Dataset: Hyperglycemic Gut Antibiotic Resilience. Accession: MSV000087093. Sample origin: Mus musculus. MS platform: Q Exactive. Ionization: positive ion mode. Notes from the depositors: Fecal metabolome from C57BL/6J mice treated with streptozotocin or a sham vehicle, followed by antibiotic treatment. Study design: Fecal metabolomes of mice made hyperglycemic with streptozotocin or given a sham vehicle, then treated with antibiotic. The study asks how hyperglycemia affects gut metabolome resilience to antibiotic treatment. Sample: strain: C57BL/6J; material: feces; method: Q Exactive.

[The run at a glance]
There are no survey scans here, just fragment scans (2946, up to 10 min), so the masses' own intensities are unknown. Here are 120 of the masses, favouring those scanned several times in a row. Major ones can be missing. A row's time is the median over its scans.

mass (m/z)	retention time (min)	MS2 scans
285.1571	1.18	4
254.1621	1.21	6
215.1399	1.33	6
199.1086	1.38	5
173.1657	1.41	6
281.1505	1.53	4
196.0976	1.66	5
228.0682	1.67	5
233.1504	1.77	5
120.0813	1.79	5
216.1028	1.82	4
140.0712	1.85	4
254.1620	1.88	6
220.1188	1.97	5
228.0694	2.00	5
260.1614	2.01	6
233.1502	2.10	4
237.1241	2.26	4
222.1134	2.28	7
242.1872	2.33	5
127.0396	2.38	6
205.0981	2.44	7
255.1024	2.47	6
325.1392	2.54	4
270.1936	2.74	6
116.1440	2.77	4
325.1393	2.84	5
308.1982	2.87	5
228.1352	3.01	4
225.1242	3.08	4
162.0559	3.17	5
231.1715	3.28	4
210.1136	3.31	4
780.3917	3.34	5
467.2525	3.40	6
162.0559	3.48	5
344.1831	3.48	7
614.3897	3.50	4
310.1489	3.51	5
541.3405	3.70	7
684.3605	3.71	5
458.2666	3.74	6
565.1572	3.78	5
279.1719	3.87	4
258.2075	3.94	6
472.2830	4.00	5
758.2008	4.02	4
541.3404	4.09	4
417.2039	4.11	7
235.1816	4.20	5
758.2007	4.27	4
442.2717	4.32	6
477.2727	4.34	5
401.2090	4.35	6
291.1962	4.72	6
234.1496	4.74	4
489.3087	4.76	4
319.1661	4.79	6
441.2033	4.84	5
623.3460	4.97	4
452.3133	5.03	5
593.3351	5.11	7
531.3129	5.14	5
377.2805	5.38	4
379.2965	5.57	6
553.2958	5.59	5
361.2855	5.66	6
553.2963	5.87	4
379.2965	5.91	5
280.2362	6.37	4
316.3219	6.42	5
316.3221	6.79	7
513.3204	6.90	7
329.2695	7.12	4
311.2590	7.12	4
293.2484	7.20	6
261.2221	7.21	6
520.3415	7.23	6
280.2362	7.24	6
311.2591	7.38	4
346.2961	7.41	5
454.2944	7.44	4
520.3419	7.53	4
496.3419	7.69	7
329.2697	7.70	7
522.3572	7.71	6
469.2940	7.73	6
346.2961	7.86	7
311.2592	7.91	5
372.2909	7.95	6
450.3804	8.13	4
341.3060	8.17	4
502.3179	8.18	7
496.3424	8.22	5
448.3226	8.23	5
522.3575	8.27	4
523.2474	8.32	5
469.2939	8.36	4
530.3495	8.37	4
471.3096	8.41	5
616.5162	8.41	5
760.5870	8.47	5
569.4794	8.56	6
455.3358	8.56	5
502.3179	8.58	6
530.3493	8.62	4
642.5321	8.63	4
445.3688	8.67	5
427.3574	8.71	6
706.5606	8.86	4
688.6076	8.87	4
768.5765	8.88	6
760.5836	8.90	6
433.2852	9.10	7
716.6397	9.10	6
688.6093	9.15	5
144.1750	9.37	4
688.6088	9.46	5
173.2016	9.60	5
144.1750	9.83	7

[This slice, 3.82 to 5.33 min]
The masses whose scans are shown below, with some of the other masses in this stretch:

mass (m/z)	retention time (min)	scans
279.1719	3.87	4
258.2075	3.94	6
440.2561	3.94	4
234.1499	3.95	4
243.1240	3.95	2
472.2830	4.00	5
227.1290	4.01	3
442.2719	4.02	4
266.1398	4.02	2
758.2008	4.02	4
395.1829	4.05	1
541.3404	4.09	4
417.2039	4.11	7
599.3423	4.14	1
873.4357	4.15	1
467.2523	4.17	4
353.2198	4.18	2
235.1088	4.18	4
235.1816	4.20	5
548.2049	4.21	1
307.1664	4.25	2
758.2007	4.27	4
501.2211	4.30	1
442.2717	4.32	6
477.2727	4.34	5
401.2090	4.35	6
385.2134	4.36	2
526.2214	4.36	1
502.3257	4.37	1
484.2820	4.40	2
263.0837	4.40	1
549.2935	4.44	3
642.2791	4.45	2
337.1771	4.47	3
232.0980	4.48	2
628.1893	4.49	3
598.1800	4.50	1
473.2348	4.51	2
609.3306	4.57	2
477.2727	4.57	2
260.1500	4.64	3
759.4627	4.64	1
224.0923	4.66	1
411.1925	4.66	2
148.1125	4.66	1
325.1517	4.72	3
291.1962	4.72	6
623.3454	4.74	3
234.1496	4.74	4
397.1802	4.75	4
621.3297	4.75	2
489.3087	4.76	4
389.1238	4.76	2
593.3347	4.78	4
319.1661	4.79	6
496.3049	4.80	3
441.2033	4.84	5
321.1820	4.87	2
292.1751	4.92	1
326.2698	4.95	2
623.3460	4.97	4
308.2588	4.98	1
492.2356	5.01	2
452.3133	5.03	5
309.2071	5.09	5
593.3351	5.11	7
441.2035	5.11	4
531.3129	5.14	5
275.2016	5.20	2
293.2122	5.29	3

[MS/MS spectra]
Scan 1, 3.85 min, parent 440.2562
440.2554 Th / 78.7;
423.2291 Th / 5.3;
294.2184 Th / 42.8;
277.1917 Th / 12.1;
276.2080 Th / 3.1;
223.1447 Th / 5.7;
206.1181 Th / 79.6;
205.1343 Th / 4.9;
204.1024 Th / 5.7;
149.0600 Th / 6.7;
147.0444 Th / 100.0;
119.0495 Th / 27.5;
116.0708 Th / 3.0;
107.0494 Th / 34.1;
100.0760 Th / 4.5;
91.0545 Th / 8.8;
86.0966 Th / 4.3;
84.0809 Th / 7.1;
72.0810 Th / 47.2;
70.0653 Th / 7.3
Ion C25H34N3O4+, likely [M+H]+ of C25H33N3O4; structure open.
Ranked candidates for C25H33N3O4 [M+H]+:
O=C(C=Cc1ccc(O)cc1)NCCCCNCCCNC(=O)CCc1ccc(O)cc1 (in silico): 0.06
NCCCCN(CCCNC(=O)CCc1ccc(O)cc1)C(=O)C=Cc1ccc(O)cc1 (in silico): 0.04
none of these: 0.90
Fragment ions:
440.2554 C25H34N3O4+ precursor
423.2291 C25H31N2O4+ (NH3 lost)
294.2184 C16H28N3O2+ (C9H6O2 lost)
277.1917 C16H25N2O2+ (C9H9NO2 lost)
223.1447 C12H19N2O2+
206.1181 C12H16NO2+
205.1343 C12H17N2O+
204.1024 C12H14NO2+
149.0600 C9H9O2+
147.0444 C9H7O2+
119.0495 C8H7O+
107.0494 C7H7O+
100.0760 C5H10NO+
91.0545 C7H7+
86.0966 C5H12N+
84.0809 C5H10N+
72.0810 C4H10N+
70.0653 C4H8N+

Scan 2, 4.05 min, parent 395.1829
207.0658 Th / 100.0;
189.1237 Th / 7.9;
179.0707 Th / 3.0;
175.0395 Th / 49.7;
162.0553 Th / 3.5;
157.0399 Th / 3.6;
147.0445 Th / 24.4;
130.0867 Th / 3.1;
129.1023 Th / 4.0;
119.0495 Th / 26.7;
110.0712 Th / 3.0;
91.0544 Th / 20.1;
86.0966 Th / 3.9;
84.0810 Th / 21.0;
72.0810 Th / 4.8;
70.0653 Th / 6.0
Ion C19H27N2O7+, likely [M+H]+ of C19H26N2O7; structure open.
Ranked candidates for C19H26N2O7 [M+H]+:
COc1cc(C=CC(=O)NCCCCC(NC(C)=O)C(=O)O)cc(OC)c1O (in silico): 0.20
none of these: 0.80
Fragment ions:
207.0658 C11H11O4+ (C8H16N2O3 lost)
189.1237 C8H17N2O3+
175.0395 C10H7O3+
147.0445 C9H7O2+
129.1023 C6H13N2O+
119.0495 C8H7O+
91.0544 C7H7+
84.0810 C5H10N+
72.0810 C4H10N+
70.0653 C4H8N+

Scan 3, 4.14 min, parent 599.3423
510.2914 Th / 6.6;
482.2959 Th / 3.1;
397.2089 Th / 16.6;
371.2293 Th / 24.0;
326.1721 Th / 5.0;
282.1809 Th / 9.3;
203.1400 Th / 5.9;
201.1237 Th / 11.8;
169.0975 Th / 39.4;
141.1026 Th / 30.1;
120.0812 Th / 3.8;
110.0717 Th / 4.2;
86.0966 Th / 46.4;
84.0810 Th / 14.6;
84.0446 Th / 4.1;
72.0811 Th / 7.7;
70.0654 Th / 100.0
Ion C27H47N6O9+, likely [M+H]+ of C27H46N6O9; structure open.
Fragment ions:
510.2914 C24H40N5O7+ (C3H7NO2 lost)
397.2089 C18H29N4O6+
326.1721 C15H24N3O5+
203.1400 C9H19N2O3+
201.1237 C9H17N2O3+
169.0975 C8H13N2O2+
141.1026 C7H13N2O+
110.0717 C5H8N3+
86.0966 C5H12N+
84.0810 C5H10N+
84.0446 C4H6NO+
72.0811 C4H10N+
70.0654 C4H8N+

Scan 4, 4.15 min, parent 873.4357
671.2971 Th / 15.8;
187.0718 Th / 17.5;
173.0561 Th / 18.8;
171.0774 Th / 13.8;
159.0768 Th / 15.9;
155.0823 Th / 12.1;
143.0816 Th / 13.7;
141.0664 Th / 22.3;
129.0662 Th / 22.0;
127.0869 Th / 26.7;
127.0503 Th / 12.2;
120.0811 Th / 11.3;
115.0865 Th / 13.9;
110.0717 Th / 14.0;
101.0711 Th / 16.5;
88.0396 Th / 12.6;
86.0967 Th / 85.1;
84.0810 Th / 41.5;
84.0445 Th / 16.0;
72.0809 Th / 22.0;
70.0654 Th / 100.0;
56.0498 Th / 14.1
Best ion formula, uncertain: C36H61N10O15+.
Fragment ions:
671.2971 C22H43N10O14+
187.0718 C7H11N2O4+
173.0561 C6H9N2O4+
171.0774 C7H11N2O3+
159.0768 C6H11N2O3+
155.0823 C7H11N2O2+
143.0816 C6H11N2O2+
141.0664 C6H9N2O2+
129.0662 C5H9N2O2+
127.0869 C6H11N2O+
127.0503 C5H7N2O2+
120.0811 C8H10N+
115.0865 C5H11N2O+
110.0717 C5H8N3+
101.0711 C4H9N2O+
88.0396 C3H6NO2+
86.0967 C5H12N+
84.0810 C5H10N+
84.0445 C4H6NO+
72.0809 C4H10N+
70.0654 C4H8N+
56.0498 C3H6N+

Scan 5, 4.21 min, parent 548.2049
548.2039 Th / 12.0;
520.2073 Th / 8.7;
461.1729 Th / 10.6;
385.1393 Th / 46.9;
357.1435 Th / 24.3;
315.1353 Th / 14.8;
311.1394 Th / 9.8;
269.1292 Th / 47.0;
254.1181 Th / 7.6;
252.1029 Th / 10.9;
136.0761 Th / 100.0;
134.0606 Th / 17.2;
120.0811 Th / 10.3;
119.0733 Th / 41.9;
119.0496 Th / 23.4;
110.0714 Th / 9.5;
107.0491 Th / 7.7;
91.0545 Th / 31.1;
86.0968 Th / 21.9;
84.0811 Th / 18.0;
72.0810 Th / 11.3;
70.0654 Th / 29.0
Ion C29H30N3O8+, likely [M+H]+ of C29H29N3O8; structure open. Class: Carboxylic acids and derivatives.
Ranked candidates for C29H29N3O8 [M+H]+:
CC(=O)NC1Cc2cccc(c2)Oc2cc(ccc2O)CC(C(=O)O)NC(=O)C(Cc2ccc(O)cc2)NC1=O: 0.26
CC(=O)NC1Cc2ccc(cc2)Oc2cc(ccc2O)CC(C(=O)O)N=C(O)C(Cc2ccc(O)cc2)N=C1O: 0.19
CC(=O)NC1Cc2ccc(O)c(c2)Oc2ccc(cc2)CC(C(=O)O)NC(=O)C(Cc2ccc(O)cc2)NC1=O (in silico): 0.03
none of these: 0.52
Fragment ions:
548.2039 C29H30N3O8+ precursor
520.2073 C28H30N3O7+ (CO lost)
461.1729 C26H25N2O6+ (C3H5NO2 lost)
385.1393 C20H21N2O6+ (C9H9NO2 lost)
357.1435 C16H23NO8+•
315.1353 C17H19N2O4+
311.1394 C18H19N2O3+
269.1292 C16H17N2O2+
254.1181 C16H16NO2+
252.1029 C16H14NO2+
136.0761 C8H10NO+
134.0606 C8H8NO+
120.0811 C8H10N+
119.0733 C8H9N+•
119.0496 C8H7O+
110.0714 C5H8N3+
107.0491 C7H7O+
91.0545 C7H7+
86.0968 C5H12N+
84.0811 C5H10N+
72.0810 C4H10N+
70.0654 C4H8N+

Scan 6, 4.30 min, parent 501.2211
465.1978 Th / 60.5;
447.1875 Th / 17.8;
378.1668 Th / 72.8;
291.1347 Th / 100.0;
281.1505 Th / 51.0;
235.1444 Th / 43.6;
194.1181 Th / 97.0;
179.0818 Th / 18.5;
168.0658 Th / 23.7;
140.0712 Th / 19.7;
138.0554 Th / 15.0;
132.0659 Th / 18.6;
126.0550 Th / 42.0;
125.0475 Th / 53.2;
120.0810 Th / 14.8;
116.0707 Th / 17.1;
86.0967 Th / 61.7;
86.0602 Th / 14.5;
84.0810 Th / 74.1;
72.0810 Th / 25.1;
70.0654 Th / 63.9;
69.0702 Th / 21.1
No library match. Tentative formulas, best first: C21H33N4O10+ 0.21. Mass differences fit 3 H2O to 447.1875. By mass alone: 168.0658 C8H10NO3+, 140.0712 C7H10NO2+, 138.0554 C7H8NO2+, 132.0659 C5H10NO3+, 126.0550 C6H8NO2+, 120.0810 C8H10N+, 116.0707 C5H10NO2+, 86.0967 C5H12N+, 86.0602 C4H8NO+, 84.0810 C5H10N+, 72.0810 C4H10N+, 70.0654 C4H8N+, 69.0702 C5H9+.

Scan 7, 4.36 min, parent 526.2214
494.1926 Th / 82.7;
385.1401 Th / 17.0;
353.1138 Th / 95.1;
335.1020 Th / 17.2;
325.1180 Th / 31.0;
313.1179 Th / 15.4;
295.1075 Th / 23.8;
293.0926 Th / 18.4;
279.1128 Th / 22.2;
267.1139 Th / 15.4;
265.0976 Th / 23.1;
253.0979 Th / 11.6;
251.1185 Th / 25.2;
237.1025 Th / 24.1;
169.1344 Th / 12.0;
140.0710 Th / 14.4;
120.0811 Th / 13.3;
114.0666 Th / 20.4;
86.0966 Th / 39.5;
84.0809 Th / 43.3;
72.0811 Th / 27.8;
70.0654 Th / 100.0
Best ion formula, uncertain: C27H32N3O8+.
Fragment ions:
494.1926 C26H28N3O7+ (CH4O lost)
385.1401 C20H21N2O6+ (C7H11NO2 lost)
353.1138 C19H17N2O5+ (C8H15NO3 lost)
335.1020 C19H15N2O4+ (C8H17NO4 lost)
325.1180 C18H17N2O4+
313.1179 C17H17N2O4+
295.1075 C17H15N2O3+
293.0926 C17H13N2O3+
279.1128 C17H15N2O2+
267.1139 C16H15N2O2+
265.0976 C16H13N2O2+
253.0979 C15H13N2O2+
251.1185 C16H15N2O+
237.1025 C15H13N2O+
169.1344 C9H17N2O+
140.0710 C7H10NO2+
120.0811 C8H10N+
114.0666 C4H8N3O+
86.0966 C5H12N+
84.0809 C5H10N+
72.0811 C4H10N+
70.0654 C4H8N+

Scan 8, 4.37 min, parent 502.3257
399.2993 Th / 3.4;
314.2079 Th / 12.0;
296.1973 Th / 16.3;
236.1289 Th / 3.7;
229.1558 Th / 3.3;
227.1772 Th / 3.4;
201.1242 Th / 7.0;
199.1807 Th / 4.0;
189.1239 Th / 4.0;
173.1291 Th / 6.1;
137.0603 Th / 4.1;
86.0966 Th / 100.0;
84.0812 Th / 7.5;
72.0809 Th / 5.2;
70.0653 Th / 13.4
Ion C23H44N5O7+, likely [M+H]+ of C23H43N5O7; structure open.
Fragment ions:
314.2079 C15H28N3O4+ (C8H16N2O3 lost)
296.1973 C15H26N3O3+
201.1242 C9H17N2O3+
199.1807 C11H23N2O+
173.1291 C8H17N2O2+
137.0603 C8H9O2+
86.0966 C5H12N+
84.0812 C5H10N+
72.0809 C4H10N+
70.0653 C4H8N+

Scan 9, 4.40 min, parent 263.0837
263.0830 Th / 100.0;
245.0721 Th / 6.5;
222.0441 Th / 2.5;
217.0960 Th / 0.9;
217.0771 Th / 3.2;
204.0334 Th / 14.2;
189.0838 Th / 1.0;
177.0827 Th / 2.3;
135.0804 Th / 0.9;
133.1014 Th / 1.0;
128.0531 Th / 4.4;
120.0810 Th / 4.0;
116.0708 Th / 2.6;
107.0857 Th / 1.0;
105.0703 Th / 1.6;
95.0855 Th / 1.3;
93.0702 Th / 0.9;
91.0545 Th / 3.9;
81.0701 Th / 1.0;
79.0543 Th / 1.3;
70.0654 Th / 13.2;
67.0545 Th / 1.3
Ion C13H12FN2O3+, likely [M+H]+ of C13H11FN2O3; structure open.
Ranked candidates for C13H11FN2O3 [M+H]+:
Nc1cc2c(cc1F)c(=O)c(C(=O)O)cn2C1CC1: 0.35
none of these: 0.65
Fragment ions:
263.0830 C13H12FN2O3+ precursor
245.0721 C13H10FN2O2+ (H2O lost)
222.0441 C10H7FN2O3+•
217.0771 C12H10FN2O+ (CH2O2 lost)
204.0334 C10H5FN2O2+•
177.0827 C10H10FN2+ (C3H2O3 lost)
135.0804 C9H11O+ (C4HFN2O2 lost)
120.0810 C8H10N+ (C5H2FNO3 lost)
105.0703 C8H9+ (C5H3FN2O3 lost)
93.0702 C7H9+ (C6H3FN2O3 lost)
91.0545 C7H7+ (C6H5FN2O3 lost)
81.0701 C6H9+ (C7H3FN2O3 lost)
79.0543 C6H7+ (C7H5FN2O3 lost)
70.0654 C4H8N+ (C9H4FNO3 lost)
67.0545 C5H7+ (C8H5FN2O3 lost)

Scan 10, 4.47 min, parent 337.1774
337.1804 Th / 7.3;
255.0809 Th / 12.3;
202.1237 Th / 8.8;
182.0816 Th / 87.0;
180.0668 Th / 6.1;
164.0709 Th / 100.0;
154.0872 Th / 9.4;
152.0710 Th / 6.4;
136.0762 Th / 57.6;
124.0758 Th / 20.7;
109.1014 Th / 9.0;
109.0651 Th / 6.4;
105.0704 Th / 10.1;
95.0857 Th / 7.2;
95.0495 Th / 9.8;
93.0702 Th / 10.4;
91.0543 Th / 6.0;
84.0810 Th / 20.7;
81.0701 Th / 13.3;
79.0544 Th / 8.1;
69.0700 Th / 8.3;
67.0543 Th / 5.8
Best ion formula, uncertain: C17H25N2O5+. This ion alone may not settle the call.
Fragment ions:
337.1804 C17H25N2O5+ precursor
202.1237 C13H16NO+ (C4H9NO4 lost)
182.0816 C9H12NO3+ (C8H13NO2 lost)
180.0668 C9H10NO3+ (C8H15NO2 lost)
164.0709 C9H10NO2+ (C8H15NO3 lost)
154.0872 C8H12NO2+ (C9H13NO3 lost)
152.0710 C8H10NO2+ (C9H15NO3 lost)
136.0762 C8H10NO+
124.0758 C7H10NO+
109.1014 C8H13+
109.0651 C7H9O+
105.0704 C8H9+
95.0857 C7H11+
95.0495 C6H7O+
93.0702 C7H9+
91.0543 C7H7+
84.0810 C5H10N+
81.0701 C6H9+
79.0544 C6H7+
69.0700 C5H9+
67.0543 C5H7+

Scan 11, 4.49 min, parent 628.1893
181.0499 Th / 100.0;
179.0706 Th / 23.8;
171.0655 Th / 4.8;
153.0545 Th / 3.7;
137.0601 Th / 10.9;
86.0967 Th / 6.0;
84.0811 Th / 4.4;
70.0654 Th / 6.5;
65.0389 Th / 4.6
Composition C27H34NO16+; not identified further.
Fragment ions:
181.0499 C9H9O4+
179.0706 C10H11O3+
171.0655 C8H11O4+
137.0601 C8H9O2+
65.0389 C5H5+

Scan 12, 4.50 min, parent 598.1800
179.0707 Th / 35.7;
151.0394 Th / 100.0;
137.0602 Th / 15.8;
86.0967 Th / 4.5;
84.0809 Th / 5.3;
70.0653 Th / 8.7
Best ion formula, uncertain: C26H32NO15+.
Fragment ions:
179.0707 C10H11O3+
151.0394 C8H7O3+
137.0602 C8H9O2+

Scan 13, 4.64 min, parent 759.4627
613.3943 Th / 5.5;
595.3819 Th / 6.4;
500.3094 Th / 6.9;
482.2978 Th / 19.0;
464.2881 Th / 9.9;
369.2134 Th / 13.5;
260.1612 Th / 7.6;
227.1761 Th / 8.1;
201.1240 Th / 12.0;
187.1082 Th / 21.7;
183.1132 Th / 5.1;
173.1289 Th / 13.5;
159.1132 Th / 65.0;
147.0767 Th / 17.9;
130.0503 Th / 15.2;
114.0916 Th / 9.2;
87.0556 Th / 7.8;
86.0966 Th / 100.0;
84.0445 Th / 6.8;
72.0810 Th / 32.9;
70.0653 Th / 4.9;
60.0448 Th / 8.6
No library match. Formula: undetermined. By mass alone: 173.1289 C8H17N2O2+, 159.1132 C7H15N2O2+, 147.0767 C5H11N2O3+, 130.0503 C5H8NO3+, 114.0916 C6H12NO+, 87.0556 C3H7N2O+, 86.0966 C5H12N+, 84.0445 C4H6NO+, 72.0810 C4H10N+, 60.0448 C2H6NO+.

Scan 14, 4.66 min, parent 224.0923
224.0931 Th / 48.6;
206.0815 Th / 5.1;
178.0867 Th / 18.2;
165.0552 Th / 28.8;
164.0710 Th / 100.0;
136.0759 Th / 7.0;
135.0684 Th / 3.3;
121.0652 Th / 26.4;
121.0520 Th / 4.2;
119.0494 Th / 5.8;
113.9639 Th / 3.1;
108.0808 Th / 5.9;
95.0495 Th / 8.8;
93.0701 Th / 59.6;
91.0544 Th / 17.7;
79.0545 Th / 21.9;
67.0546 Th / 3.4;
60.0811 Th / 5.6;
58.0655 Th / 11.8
Composition C11H14NO4+; not identified further.
Fragment ions:
224.0931 C11H14NO4+ precursor
206.0815 C11H12NO3+ (H2O lost)
178.0867 C10H12NO2+ (CH2O2 lost)
165.0552 C9H9O3+ (C2H5NO lost)
164.0710 C9H10NO2+ (C2H4O2 lost)
136.0759 C8H10NO+ (C3H4O3 lost)
121.0652 C8H9O+ (C3H5NO3 lost)
119.0494 C8H7O+ (C3H7NO3 lost)
108.0808 C7H10N+ (C4H4O4 lost)
95.0495 C6H7O+ (C5H7NO3 lost)
93.0701 C7H9+ (C4H5NO4 lost)
91.0544 C7H7+ (C4H7NO4 lost)
79.0545 C6H7+ (C5H7NO4 lost)
60.0811 C3H10N+ (C8H4O4 lost)
58.0655 C3H8N+ (C8H6O4 lost)

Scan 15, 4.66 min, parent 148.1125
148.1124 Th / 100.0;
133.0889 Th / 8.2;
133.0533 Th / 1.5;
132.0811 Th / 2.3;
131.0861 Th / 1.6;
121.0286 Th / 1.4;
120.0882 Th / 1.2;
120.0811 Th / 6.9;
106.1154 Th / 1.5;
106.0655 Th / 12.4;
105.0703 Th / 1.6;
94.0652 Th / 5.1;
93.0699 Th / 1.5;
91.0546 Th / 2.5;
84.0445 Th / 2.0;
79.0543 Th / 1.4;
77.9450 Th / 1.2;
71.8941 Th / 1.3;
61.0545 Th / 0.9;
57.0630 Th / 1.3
Composition C10H14N+; not identified further.
Fragment ions:
148.1124 C10H14N+ precursor
133.0889 C9H11N+•
132.0811 C9H10N+ (CH4 lost)
131.0861 C10H11+ (NH3 lost)
120.0811 C8H10N+ (C2H4 lost)
106.0655 C7H8N+ (C3H6 lost)
105.0703 C8H9+ (C2H5N lost)
94.0652 C6H8N+ (C4H6 lost)
93.0699 C7H9+ (C3H5N lost)
91.0546 C7H7+ (C3H7N lost)
79.0543 C6H7+ (C4H7N lost)

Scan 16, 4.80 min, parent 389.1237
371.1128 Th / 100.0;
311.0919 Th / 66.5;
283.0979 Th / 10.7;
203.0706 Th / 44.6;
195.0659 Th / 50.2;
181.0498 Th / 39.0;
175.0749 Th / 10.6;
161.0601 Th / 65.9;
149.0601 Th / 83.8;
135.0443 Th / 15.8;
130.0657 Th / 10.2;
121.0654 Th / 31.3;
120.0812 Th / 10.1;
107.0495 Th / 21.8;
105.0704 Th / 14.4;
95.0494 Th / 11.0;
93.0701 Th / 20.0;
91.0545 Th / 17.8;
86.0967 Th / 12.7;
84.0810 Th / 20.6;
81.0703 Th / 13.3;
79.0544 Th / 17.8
The ion at 195.0659 would be the monomer if this is a proton-bound dimer. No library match. Tentative formulas, best first: C14H22N4O7P+ 0.12. Mass differences fit H2O to 371.1128. By mass alone: 130.0657 C9H8N+, 121.0654 C8H9O+, 120.0812 C8H10N+, 107.0495 C7H7O+, 105.0704 C8H9+, 95.0494 C6H7O+, 93.0701 C7H9+, 91.0545 C7H7+, 86.0967 C5H12N+, 84.0810 C5H10N+, 81.0703 C6H9+, 79.0544 C6H7+.

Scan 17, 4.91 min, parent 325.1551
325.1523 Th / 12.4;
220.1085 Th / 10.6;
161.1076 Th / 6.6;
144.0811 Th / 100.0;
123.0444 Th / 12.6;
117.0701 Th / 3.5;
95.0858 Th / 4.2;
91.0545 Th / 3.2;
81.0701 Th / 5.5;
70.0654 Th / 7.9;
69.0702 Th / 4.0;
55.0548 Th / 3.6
Ion C19H21N2O3+, likely [M+H]+ of C19H20N2O3; structure open.
Ranked candidates for C19H20N2O3 [M+H]+:
O=C(CCc1ccc(O)c(O)c1)NCCc1c[nH]c2ccccc12 (in silico): 0.21
none of these: 0.79
Fragment ions:
325.1523 C19H21N2O3+ precursor
161.1076 C10H13N2+ (C9H8O3 lost)
144.0811 C10H10N+ (C9H11NO3 lost)
123.0444 C7H7O2+
95.0858 C7H11+
81.0701 C6H9+
70.0654 C4H8N+

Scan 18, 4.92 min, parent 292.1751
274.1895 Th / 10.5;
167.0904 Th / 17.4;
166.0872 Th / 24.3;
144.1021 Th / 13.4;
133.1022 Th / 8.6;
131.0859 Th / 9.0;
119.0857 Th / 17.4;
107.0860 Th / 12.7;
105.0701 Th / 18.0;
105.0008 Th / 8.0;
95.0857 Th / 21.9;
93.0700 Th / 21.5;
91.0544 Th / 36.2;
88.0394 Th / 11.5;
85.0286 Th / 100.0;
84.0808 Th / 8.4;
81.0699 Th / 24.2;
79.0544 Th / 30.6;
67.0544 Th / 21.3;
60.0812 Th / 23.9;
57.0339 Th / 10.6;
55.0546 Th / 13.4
Level 3: CAR 6:0;O2 | C13H25NO6 | [M+H]+. Only the carbons, unsaturation and extra oxygens of the chain are known.
Fragment ions:
144.1021 C7H14NO2+ (C6H12O4 lost)
133.1022 C10H13+
131.0859 C10H11+
119.0857 C9H11+
107.0860 C8H11+
105.0701 C8H9+
95.0857 C7H11+ (C6H15NO6 lost)
93.0700 C7H9+
91.0544 C7H7+
88.0394 C3H6NO2+
85.0286 C4H5O2+
84.0808 C5H10N+
81.0699 C6H9+
79.0544 C6H7+
67.0544 C5H7+
60.0812 C3H10N+
57.0339 C3H5O+
55.0546 C4H7+

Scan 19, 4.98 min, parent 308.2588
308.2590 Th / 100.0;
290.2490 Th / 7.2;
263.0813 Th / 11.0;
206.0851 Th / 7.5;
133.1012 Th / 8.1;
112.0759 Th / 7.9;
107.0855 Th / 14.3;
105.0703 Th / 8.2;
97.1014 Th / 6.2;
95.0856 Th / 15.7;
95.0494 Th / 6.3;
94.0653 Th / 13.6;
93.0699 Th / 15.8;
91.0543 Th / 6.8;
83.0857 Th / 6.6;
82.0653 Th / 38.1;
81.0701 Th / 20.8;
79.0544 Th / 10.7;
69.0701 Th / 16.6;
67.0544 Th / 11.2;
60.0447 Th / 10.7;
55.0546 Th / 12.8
Composition C19H34NO2+; not identified further.
Fragment ions:
308.2590 C19H34NO2+ precursor
290.2490 C19H32NO+ (H2O lost)
133.1012 C10H13+ (C9H21NO2 lost)
112.0759 C6H10NO+ (C13H24O lost)
107.0855 C8H11+
105.0703 C8H9+
97.1014 C7H13+
95.0856 C7H11+
95.0494 C6H7O+
94.0653 C6H8N+
93.0699 C7H9+
91.0543 C7H7+
83.0857 C6H11+
82.0653 C5H8N+
81.0701 C6H9+
79.0544 C6H7+
69.0701 C5H9+
67.0544 C5H7+
60.0447 C2H6NO+
55.0546 C4H7+

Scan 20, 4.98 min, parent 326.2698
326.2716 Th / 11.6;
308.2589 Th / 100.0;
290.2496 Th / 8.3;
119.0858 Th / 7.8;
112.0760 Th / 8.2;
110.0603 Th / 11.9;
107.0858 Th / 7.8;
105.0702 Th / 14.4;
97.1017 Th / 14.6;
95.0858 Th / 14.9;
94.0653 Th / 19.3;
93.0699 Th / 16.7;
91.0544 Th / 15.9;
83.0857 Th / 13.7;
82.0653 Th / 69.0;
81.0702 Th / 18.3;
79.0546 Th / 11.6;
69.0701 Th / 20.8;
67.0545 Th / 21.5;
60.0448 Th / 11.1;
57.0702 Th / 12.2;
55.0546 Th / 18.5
Tentatively the lipid SPB 19:3;O3 (C19H35NO3, [M+H]+).
Fragment ions:
326.2716 C19H36NO3+ precursor
308.2589 C19H34NO2+ (H2O lost)
290.2496 C19H32NO+ (2 H2O lost)
119.0858 C9H11+
112.0760 C6H10NO+
110.0603 C6H8NO+
107.0858 C8H11+
105.0702 C8H9+
97.1017 C7H13+
95.0858 C7H11+
94.0653 C6H8N+
93.0699 C7H9+
91.0544 C7H7+
83.0857 C6H11+
82.0653 C5H8N+
81.0702 C6H9+
79.0546 C6H7+
69.0701 C5H9+
67.0545 C5H7+
60.0448 C2H6NO+
57.0702 C4H9+
55.0546 C4H7+

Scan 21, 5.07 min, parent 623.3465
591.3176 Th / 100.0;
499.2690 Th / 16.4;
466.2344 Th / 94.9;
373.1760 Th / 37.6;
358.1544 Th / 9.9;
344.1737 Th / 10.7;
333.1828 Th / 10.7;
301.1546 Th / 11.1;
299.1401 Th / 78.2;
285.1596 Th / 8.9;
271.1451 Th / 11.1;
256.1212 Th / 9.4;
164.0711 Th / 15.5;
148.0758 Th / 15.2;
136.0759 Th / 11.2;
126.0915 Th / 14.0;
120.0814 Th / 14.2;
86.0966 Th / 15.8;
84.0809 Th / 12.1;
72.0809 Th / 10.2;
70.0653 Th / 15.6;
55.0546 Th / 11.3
Best ion formula, uncertain: C34H47N4O7+. This scan alone may not settle the call.
Fragment ions:
591.3176 C33H43N4O6+ (CH4O lost)
466.2344 C26H32N3O5+ (C8H15NO2 lost)
373.1760 C20H25N2O5+
358.1544 C22H20N3O2+
344.1737 C19H24N2O4+•
333.1828 C18H25N2O4+
301.1546 C17H21N2O3+
299.1401 C17H19N2O3+
285.1596 C17H21N2O2+
271.1451 C16H19N2O2+
164.0711 C9H10NO2+
148.0758 C9H10NO+
136.0759 C8H10NO+
126.0915 C7H12NO+
120.0814 C8H10N+
86.0966 C5H12N+
84.0809 C5H10N+
72.0809 C4H10N+
70.0653 C4H8N+
55.0546 C4H7+

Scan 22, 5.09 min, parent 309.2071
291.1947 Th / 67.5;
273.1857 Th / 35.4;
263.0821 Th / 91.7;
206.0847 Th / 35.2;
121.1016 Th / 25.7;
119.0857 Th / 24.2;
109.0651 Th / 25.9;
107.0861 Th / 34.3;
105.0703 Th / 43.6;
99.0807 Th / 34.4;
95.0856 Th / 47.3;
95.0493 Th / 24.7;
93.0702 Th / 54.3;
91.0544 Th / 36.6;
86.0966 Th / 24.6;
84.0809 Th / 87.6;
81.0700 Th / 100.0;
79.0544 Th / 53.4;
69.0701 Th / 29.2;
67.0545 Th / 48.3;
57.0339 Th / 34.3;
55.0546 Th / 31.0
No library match. Formula: undetermined. Mass differences fit 2 H2O to 273.1857. By mass alone: 121.1016 C9H13+, 119.0857 C9H11+, 109.0651 C7H9O+, 107.0861 C8H11+, 105.0703 C8H9+, 99.0807 C6H11O+, 95.0856 C7H11+, 95.0493 C6H7O+, 93.0702 C7H9+, 91.0544 C7H7+, 86.0966 C5H12N+, 84.0809 C5H10N+, 81.0700 C6H9+, 79.0544 C6H7+, 69.0701 C5H9+, 67.0545 C5H7+, 57.0339 C3H5O+, 55.0546 C4H7+.

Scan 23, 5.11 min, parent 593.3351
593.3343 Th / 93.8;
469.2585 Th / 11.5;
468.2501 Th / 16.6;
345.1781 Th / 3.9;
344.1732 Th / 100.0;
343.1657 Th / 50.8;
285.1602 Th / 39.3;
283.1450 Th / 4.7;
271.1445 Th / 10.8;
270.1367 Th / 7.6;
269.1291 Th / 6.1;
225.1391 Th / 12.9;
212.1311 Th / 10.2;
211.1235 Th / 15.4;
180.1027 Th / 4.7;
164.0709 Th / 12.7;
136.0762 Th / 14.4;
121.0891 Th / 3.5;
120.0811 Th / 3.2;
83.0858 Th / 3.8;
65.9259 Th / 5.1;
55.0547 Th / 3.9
Ion C33H45N4O6+, likely [M+H]+ of C33H44N4O6; structure open. Class: Tetrapyrroles and derivatives.
Ranked candidates for C33H44N4O6 [M+H]+:
CCC1=C(C)C(CC2=NC(=Cc3[nH]c(CC4NC(=O)C(C)C4CC)c(C)c3CCC(=O)O)C(CCC(=O)O)=C2C)NC1=O (in silico): 0.17
none of these: 0.83
Fragment ions:
593.3343 C33H45N4O6+ precursor
469.2585 C28H37O6+ (C5H8N4 lost)
468.2501 C26H34N3O5+ (C7H11NO lost)
344.1732 C19H24N2O4+•
343.1657 C19H23N2O4+
285.1602 C17H21N2O2+
283.1450 C17H19N2O2+
271.1445 C16H19N2O2+
269.1291 C16H17N2O2+
225.1391 C15H17N2+
212.1311 C14H16N2+•
211.1235 C14H15N2+
180.1027 C10H14NO2+
164.0709 C9H10NO2+
136.0762 C8H10NO+

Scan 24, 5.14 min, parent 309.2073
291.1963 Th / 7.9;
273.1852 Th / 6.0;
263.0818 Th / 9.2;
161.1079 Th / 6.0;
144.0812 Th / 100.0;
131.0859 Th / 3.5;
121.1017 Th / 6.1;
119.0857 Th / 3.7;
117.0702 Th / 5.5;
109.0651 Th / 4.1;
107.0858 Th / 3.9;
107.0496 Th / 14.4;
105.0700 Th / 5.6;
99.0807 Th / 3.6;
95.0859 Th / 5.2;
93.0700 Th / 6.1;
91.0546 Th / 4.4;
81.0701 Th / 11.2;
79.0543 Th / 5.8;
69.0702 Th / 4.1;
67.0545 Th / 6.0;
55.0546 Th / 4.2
Composition C18H29O4+; not identified further. Some main peaks are unassigned, so the spectrum may be mixed.

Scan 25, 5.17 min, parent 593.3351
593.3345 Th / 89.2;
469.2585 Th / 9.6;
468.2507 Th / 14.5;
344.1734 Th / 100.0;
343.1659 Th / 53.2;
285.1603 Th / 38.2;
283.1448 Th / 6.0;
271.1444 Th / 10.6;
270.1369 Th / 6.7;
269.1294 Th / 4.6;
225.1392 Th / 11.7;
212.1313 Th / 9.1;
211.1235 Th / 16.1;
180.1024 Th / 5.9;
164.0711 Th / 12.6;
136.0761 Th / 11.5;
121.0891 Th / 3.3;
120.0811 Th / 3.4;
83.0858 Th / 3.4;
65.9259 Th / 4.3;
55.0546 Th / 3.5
Ion C33H45N4O6+, likely [M+H]+ of C33H44N4O6; structure open. Class: Tetrapyrroles and derivatives.
Ranked candidates for C33H44N4O6 [M+H]+:
CCC1=C(C)C(CC2=NC(=Cc3[nH]c(CC4NC(=O)C(C)C4CC)c(C)c3CCC(=O)O)C(CCC(=O)O)=C2C)NC1=O (in silico): 0.17
none of these: 0.83
Fragment ions:
593.3345 C33H45N4O6+ precursor
469.2585 C28H37O6+ (C5H8N4 lost)
468.2507 C26H34N3O5+ (C7H11NO lost)
344.1734 C19H24N2O4+•
343.1659 C19H23N2O4+
285.1603 C17H21N2O2+
283.1448 C17H19N2O2+
271.1444 C16H19N2O2+
269.1294 C16H17N2O2+
225.1392 C15H17N2+
211.1235 C14H15N2+
180.1024 C10H14NO2+
164.0711 C9H10NO2+
136.0761 C8H10NO+

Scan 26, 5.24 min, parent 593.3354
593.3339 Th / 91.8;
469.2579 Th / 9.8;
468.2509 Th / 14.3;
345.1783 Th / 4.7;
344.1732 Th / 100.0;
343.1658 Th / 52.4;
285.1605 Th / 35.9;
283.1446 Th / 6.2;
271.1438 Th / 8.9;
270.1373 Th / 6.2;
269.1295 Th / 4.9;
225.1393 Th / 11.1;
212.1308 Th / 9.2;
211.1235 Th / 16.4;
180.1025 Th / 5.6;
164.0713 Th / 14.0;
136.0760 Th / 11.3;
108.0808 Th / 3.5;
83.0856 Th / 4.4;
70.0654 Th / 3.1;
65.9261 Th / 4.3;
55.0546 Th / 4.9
Ion C33H45N4O6+, likely [M+H]+ of C33H44N4O6; structure open. Class: Tetrapyrroles and derivatives.
Ranked candidates for C33H44N4O6 [M+H]+:
CCC1=C(C)C(CC2=NC(=Cc3[nH]c(CC4NC(=O)C(C)C4CC)c(C)c3CCC(=O)O)C(CCC(=O)O)=C2C)NC1=O (in silico): 0.17
none of these: 0.83
Fragment ions:
593.3339 C33H45N4O6+ precursor
468.2509 C26H34N3O5+ (C7H11NO lost)
344.1732 C19H24N2O4+•
343.1658 C19H23N2O4+
285.1605 C17H21N2O2+
283.1446 C17H19N2O2+
271.1438 C16H19N2O2+
269.1295 C16H17N2O2+
225.1393 C15H17N2+
211.1235 C14H15N2+
180.1025 C10H14NO2+
164.0713 C9H10NO2+
136.0760 C8H10NO+
83.0856 C6H11+
55.0546 C4H7+

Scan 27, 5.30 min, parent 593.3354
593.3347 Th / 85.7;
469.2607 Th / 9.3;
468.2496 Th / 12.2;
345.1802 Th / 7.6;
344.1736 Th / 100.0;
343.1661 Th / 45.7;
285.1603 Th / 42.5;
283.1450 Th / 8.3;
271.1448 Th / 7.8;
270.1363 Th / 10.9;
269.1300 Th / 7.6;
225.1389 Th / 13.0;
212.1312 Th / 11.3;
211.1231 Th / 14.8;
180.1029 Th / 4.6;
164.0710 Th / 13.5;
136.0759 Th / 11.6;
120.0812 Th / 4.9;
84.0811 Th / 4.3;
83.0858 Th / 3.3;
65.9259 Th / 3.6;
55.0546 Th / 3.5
Ion C33H45N4O6+, likely [M+H]+ of C33H44N4O6; structure open.
Ranked candidates for C33H44N4O6 [M+H]+:
CCC1=C(C)C(CC2=NC(=Cc3[nH]c(CC4NC(=O)C(C)C4CC)c(C)c3CCC(=O)O)C(CCC(=O)O)=C2C)NC1=O (in silico): 0.17
none of these: 0.83
Fragment ions:
593.3347 C33H45N4O6+ precursor
469.2607 C28H37O6+ (C5H8N4 lost)
468.2496 C26H34N3O5+ (C7H11NO lost)
344.1736 C19H24N2O4+•
343.1661 C19H23N2O4+
285.1603 C17H21N2O2+
283.1450 C17H19N2O2+
271.1448 C16H19N2O2+
270.1363 C16H18N2O2+•
269.1300 C16H17N2O2+
225.1389 C15H17N2+
212.1312 C14H16N2+•
211.1231 C14H15N2+
180.1029 C10H14NO2+
164.0710 C9H10NO2+
136.0759 C8H10NO+
120.0812 C8H10N+
84.0811 C5H10N+

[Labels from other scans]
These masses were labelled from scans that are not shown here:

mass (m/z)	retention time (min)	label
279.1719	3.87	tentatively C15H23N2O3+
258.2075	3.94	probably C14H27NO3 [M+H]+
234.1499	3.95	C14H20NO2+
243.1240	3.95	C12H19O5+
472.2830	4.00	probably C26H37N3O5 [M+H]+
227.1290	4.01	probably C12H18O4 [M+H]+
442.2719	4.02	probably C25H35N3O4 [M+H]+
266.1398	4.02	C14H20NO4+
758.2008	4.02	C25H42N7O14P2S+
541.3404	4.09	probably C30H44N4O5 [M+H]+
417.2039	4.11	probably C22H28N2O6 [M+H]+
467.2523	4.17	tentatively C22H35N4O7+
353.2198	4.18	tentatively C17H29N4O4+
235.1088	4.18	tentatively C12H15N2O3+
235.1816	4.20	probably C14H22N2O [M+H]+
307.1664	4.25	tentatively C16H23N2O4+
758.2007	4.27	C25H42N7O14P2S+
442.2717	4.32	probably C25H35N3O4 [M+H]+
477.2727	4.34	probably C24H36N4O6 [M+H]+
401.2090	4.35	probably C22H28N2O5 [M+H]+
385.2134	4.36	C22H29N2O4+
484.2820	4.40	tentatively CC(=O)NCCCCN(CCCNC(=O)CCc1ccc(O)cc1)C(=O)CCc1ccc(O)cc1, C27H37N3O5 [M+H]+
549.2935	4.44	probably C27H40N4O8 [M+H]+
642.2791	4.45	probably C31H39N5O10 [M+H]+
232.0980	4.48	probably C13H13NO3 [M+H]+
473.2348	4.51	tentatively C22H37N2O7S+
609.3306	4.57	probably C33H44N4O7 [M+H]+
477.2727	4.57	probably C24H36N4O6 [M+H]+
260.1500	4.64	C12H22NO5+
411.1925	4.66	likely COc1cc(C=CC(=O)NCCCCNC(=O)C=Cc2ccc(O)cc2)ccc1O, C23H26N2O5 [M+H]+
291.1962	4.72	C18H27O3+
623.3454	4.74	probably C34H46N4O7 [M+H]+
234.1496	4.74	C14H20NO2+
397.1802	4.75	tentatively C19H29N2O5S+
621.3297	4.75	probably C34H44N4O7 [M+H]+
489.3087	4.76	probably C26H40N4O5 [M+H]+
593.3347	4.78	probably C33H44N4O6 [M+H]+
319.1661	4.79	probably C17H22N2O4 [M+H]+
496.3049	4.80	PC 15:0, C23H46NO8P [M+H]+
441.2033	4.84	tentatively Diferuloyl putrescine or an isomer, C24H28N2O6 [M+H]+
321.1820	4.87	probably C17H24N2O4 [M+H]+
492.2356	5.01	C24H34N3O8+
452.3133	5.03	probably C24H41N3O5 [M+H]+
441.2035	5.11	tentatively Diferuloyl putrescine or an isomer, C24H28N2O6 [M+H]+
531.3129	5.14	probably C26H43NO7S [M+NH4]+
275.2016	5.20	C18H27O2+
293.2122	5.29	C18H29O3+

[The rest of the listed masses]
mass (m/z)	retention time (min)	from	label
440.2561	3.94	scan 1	probably C25H33N3O4 [M+H]+
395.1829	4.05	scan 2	probably C19H26N2O7 [M+H]+
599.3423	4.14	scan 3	probably C27H46N6O9 [M+H]+
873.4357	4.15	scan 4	tentatively C36H61N10O15+
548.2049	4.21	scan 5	probably C29H29N3O8 [M+H]+
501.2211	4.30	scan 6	unknown
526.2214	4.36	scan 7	tentatively C27H32N3O8+
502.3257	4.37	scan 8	probably C23H43N5O7 [M+H]+
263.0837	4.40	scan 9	probably C13H11FN2O3 [M+H]+
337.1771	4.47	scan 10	tentatively C17H25N2O5+
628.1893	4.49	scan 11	C27H34NO16+
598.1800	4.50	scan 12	tentatively C26H32NO15+
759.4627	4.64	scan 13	unknown
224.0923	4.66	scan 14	C11H14NO4+
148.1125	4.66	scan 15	C10H14N+
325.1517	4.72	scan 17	probably C19H20N2O3 [M+H]+
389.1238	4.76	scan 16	unknown
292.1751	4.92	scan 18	CAR 6:0;O2, C13H25NO6 [M+H]+
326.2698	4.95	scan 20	tentatively SPB 19:3;O3, C19H35NO3 [M+H]+
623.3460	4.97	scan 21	tentatively C34H47N4O7+
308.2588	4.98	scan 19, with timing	probably [M+H-H2O]+ of the molecule that gives 326.2698 (tentatively SPB 19:3;O3)
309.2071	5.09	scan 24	probably C18H29O4+ (the spectrum may be mixed)
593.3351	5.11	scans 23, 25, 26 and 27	probably C33H44N4O6 [M+H]+

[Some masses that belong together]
- At 4.95 min, 2 masses probably come from one molecule, tentatively SPB 19:3;O3 (C19H35NO3): 326.2698 [M+H]+ and 308.2588 [M+H-H2O]+.